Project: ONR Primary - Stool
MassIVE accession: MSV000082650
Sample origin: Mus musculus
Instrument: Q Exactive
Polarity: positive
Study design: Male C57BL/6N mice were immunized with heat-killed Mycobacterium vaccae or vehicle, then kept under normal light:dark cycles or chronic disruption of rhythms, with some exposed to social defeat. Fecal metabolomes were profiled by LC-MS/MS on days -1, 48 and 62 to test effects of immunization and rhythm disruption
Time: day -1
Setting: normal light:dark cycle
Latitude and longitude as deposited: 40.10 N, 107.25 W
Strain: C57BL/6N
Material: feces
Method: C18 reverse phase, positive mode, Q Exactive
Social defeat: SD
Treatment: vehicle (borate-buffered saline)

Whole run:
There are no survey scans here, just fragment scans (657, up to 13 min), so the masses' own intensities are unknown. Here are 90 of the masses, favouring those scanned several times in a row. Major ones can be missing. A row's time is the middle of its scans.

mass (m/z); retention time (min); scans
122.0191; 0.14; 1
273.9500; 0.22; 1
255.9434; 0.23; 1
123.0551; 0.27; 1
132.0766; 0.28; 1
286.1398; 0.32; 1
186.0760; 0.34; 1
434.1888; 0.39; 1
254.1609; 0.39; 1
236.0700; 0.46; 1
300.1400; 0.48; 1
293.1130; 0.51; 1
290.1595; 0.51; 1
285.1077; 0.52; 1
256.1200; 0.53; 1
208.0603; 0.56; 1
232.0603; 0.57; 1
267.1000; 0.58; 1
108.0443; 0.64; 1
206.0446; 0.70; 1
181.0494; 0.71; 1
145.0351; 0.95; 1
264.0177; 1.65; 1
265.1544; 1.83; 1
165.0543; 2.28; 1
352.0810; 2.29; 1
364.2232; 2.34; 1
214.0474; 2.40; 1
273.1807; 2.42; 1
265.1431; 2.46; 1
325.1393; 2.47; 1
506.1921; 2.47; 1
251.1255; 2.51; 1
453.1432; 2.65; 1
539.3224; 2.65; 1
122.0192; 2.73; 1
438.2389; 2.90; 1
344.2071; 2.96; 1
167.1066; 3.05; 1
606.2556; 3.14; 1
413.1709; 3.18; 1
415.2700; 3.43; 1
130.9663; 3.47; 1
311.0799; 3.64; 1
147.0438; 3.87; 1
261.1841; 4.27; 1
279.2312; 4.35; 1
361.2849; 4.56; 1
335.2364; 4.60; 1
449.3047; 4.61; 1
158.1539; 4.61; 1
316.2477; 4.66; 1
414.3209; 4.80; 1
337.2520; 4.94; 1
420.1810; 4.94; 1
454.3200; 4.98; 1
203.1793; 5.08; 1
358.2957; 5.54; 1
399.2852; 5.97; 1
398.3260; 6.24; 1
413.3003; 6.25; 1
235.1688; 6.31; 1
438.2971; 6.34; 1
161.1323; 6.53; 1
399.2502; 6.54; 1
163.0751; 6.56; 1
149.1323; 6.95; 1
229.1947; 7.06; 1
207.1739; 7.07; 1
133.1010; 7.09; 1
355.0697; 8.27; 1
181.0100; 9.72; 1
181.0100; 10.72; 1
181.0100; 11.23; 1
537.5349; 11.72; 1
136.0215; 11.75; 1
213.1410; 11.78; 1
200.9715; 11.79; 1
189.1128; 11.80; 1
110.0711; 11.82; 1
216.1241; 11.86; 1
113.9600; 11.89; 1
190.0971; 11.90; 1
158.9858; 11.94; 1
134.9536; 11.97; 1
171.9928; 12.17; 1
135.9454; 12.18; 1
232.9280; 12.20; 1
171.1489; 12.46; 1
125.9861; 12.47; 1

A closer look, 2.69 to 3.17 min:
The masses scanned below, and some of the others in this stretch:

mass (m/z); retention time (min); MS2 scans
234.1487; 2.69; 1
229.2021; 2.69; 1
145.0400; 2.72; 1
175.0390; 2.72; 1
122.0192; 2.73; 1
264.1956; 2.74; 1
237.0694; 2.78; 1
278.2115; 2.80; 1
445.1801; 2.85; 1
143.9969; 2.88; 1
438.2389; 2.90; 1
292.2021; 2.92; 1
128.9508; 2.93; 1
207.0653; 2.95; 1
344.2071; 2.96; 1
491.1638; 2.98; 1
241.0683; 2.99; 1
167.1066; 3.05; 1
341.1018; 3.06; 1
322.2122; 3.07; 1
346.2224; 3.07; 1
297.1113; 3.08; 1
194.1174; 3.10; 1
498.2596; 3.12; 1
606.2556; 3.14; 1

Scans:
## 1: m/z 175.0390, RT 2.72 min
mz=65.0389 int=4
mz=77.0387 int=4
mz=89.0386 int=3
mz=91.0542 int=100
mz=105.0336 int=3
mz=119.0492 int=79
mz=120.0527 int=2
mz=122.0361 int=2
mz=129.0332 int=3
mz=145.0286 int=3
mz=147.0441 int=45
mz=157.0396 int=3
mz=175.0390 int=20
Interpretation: The ion is C10H7O3+. (p = 1.00)

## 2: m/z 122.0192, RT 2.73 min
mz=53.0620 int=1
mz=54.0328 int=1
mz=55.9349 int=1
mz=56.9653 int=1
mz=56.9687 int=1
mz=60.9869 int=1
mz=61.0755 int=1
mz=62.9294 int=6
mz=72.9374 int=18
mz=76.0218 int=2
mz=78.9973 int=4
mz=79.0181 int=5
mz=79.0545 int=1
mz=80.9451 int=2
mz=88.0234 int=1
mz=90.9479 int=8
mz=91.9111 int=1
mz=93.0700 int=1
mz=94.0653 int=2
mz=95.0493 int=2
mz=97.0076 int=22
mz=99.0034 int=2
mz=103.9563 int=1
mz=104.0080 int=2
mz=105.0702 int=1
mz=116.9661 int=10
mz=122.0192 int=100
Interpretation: No confident formula. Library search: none.

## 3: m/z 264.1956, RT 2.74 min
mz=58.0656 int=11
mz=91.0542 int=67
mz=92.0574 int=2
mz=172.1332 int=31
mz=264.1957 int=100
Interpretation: Ion C16H26NO2+, likely [M]+ of C16H26NO2; structure open. (p = 0.91). Likely class: Benzene and substituted derivatives.
Possible structures for C16H26NO2 [M]+ (probability): C[N+](C)(CCCCCCC(=O)O)Cc1ccccc1 (in silico) (0.18); not listed (0.82)

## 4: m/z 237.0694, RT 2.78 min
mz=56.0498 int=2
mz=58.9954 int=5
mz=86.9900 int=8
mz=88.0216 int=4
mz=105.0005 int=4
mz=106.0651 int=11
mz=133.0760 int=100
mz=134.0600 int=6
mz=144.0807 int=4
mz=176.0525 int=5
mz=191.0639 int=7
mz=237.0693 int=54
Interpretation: Ion C11H13N2O2S+, likely [M+H]+ of C11H12N2O2S; structure open. (p = 0.84).
Possible structures for C11H12N2O2S [M+H]+ (probability): CNc1ccccc1C1=NC(C(=O)O)CS1 (in silico) (0.14); not listed (0.86)

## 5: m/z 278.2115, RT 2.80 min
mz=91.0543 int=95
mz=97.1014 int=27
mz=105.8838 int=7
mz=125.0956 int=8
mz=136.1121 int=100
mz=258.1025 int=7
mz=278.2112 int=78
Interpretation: The ion is C17H28NO2+. (p = 1.00)

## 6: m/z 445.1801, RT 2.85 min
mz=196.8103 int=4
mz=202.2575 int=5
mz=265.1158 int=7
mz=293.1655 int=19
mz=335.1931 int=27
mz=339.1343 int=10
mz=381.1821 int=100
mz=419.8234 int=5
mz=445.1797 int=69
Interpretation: Best ion formula, uncertain: C18H34N2NaO5S2+. (p = 0.83) Likely class: Carboxylic acids and derivatives. Another ion of the same compound would help confirm this.

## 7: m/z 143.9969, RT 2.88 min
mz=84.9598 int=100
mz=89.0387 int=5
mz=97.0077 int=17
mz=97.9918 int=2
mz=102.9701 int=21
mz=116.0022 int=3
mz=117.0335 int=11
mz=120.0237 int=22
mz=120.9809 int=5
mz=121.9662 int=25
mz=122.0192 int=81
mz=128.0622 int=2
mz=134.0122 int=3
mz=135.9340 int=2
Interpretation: Likely inorganic or metal-containing ion. This scan alone may not settle the call. (p = 0.78)

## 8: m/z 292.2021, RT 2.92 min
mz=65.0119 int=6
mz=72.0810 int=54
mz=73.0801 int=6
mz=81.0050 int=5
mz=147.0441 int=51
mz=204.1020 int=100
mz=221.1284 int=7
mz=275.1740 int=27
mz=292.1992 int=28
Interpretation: The ion is C16H26N3O2+. (p = 1.00)

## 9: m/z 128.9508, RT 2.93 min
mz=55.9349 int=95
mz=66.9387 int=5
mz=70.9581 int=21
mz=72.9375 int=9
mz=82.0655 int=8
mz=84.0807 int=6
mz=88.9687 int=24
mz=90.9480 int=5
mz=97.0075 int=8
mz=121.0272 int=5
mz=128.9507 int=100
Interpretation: Likely inorganic or metal-containing ion. (p = 0.80)

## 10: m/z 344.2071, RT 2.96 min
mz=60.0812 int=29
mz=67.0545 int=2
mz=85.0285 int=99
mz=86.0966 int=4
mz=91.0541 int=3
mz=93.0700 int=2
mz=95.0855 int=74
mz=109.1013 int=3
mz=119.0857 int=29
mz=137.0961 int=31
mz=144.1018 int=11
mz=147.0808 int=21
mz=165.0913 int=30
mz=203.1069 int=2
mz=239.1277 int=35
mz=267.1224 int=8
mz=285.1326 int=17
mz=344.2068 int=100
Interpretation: Lipid: CAR 10:2;O2 (C17H29NO6, [M+H]+). The places of the oxygens and of any double bond are not determined.

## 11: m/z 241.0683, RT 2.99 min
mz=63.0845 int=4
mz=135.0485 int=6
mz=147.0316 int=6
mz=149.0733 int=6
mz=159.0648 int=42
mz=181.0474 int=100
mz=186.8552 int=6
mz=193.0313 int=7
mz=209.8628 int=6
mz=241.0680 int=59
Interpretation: Neutral losses: C2H4O2 to 181.0474. [M+Na]+ of C9H14O6; best candidate, uncertain: triacetin, CC(=O)OCC(COC(C)=O)OC(C)=O. (p = 0.62).
Possible structures for C9H14O6 [M+Na]+ (probability): triacetin, CC(=O)OCC(COC(C)=O)OC(C)=O (0.62); dimethyl 3-acetyloxypentanedioate, COC(=O)CC(CC(=O)OC)OC(C)=O (0.04); not listed (0.34)

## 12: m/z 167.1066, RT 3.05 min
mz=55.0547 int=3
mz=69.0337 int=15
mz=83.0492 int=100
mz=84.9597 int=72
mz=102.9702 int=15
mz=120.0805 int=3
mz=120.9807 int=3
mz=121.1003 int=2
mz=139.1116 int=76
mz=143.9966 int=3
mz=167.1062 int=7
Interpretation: The ion is C10H15O2+. (p = 1.00)

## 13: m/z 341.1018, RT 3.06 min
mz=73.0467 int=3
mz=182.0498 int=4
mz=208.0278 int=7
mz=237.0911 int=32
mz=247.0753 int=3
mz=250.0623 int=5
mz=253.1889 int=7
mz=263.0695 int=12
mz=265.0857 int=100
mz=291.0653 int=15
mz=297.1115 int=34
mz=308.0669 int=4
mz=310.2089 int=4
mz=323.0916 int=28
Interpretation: Ion C19H17O6+, likely [M+H]+ of C19H16O6; structure open. (p = 0.95)

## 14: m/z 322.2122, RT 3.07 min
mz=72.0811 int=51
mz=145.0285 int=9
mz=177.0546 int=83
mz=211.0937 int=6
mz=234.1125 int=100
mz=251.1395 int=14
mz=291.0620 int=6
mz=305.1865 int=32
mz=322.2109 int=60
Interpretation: The ion is C17H28N3O3+. (p = 1.00) Likely class: Phenols.

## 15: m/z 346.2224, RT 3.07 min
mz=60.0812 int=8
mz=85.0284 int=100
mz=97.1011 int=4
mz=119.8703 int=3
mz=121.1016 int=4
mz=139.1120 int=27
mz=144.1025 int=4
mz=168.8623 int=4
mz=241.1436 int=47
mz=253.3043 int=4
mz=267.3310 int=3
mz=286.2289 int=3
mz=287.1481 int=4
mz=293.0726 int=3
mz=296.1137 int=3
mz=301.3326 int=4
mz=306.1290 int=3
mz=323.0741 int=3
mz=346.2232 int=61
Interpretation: CAR 10:1;O2, C17H31NO6, [M+H]+; acylcarnitine by its class-specific fragments. The places of the oxygens and of any double bond are not determined.

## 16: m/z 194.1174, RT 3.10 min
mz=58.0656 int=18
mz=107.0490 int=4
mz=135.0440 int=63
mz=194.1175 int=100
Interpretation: Neutral losses: C3H9N to 135.0440. [M]+ of C11H16NO2; best candidate, uncertain: (4-carboxyphenyl)methyl-trimethylazanium, C[N+](C)(C)Cc1ccc(C(=O)O)cc1. (p = 0.58).
Possible structures for C11H16NO2 [M]+ (probability): (4-carboxyphenyl)methyl-trimethylazanium, C[N+](C)(C)Cc1ccc(C(=O)O)cc1 (0.58); (3-carboxyphenyl)methyl-trimethylazanium, C[N+](C)(C)Cc1cccc(C(=O)O)c1 (0.06); not listed (0.36)

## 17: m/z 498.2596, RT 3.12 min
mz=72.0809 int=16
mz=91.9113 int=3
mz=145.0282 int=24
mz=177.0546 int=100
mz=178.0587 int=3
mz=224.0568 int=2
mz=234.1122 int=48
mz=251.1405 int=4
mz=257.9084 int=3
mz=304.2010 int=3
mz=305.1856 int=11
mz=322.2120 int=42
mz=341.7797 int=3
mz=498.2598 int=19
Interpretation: Putatively Di-feruloyl-spermidine (C27H35N3O6, [M+H]+): C(CCNC(=O)C=Cc1ccc(O)c(OC)c1)NCCCCNC(=O)C=Cc1ccc(O)c(OC)c1

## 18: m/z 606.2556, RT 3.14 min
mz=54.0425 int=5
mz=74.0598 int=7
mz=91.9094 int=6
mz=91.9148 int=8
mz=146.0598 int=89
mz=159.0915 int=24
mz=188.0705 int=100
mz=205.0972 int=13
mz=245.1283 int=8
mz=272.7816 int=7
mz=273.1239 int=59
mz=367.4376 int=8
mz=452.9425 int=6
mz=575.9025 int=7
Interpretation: Best ion formula, uncertain: C31H36N5O8+. Another ion of the same compound would help confirm this. (p = 0.58)

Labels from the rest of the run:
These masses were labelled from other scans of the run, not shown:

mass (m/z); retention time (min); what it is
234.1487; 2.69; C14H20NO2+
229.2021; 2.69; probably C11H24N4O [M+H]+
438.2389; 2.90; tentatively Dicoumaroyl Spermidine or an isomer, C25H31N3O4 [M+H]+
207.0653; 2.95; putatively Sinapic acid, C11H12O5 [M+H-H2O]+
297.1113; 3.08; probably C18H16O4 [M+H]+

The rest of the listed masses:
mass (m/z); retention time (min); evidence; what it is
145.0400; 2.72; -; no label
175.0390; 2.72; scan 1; C10H7O3+
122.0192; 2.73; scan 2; no label
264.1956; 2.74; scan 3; probably C16H26NO2 [M]+
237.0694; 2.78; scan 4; probably C11H12N2O2S [M+H]+
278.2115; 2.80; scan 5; C17H28NO2+
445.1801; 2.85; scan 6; tentatively C18H34N2NaO5S2+
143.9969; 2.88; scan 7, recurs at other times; probably an inorganic or metal-containing ion (perhaps background, or a peak's tail)
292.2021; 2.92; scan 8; C16H26N3O2+
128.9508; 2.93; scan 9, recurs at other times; probably an inorganic or metal-containing ion (perhaps background, or a peak's tail)
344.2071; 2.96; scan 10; CAR 10:2;O2, C17H29NO6 [M+H]+
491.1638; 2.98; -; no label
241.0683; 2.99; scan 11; tentatively triacetin, C9H14O6 [M+Na]+
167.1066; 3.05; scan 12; C10H15O2+
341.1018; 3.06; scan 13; probably C19H16O6 [M+H]+
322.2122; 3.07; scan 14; C17H28N3O3+
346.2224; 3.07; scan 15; CAR 10:1;O2, C17H31NO6 [M+H]+
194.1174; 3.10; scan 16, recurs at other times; tentatively (4-carboxyphenyl)methyl-trimethylazanium, C11H16NO2 [M]+, usually a lab contaminant (perhaps background, or a peak's tail)
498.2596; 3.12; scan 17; putatively Di-feruloyl-spermidine, C27H35N3O6 [M+H]+
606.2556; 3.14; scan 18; tentatively C31H36N5O8+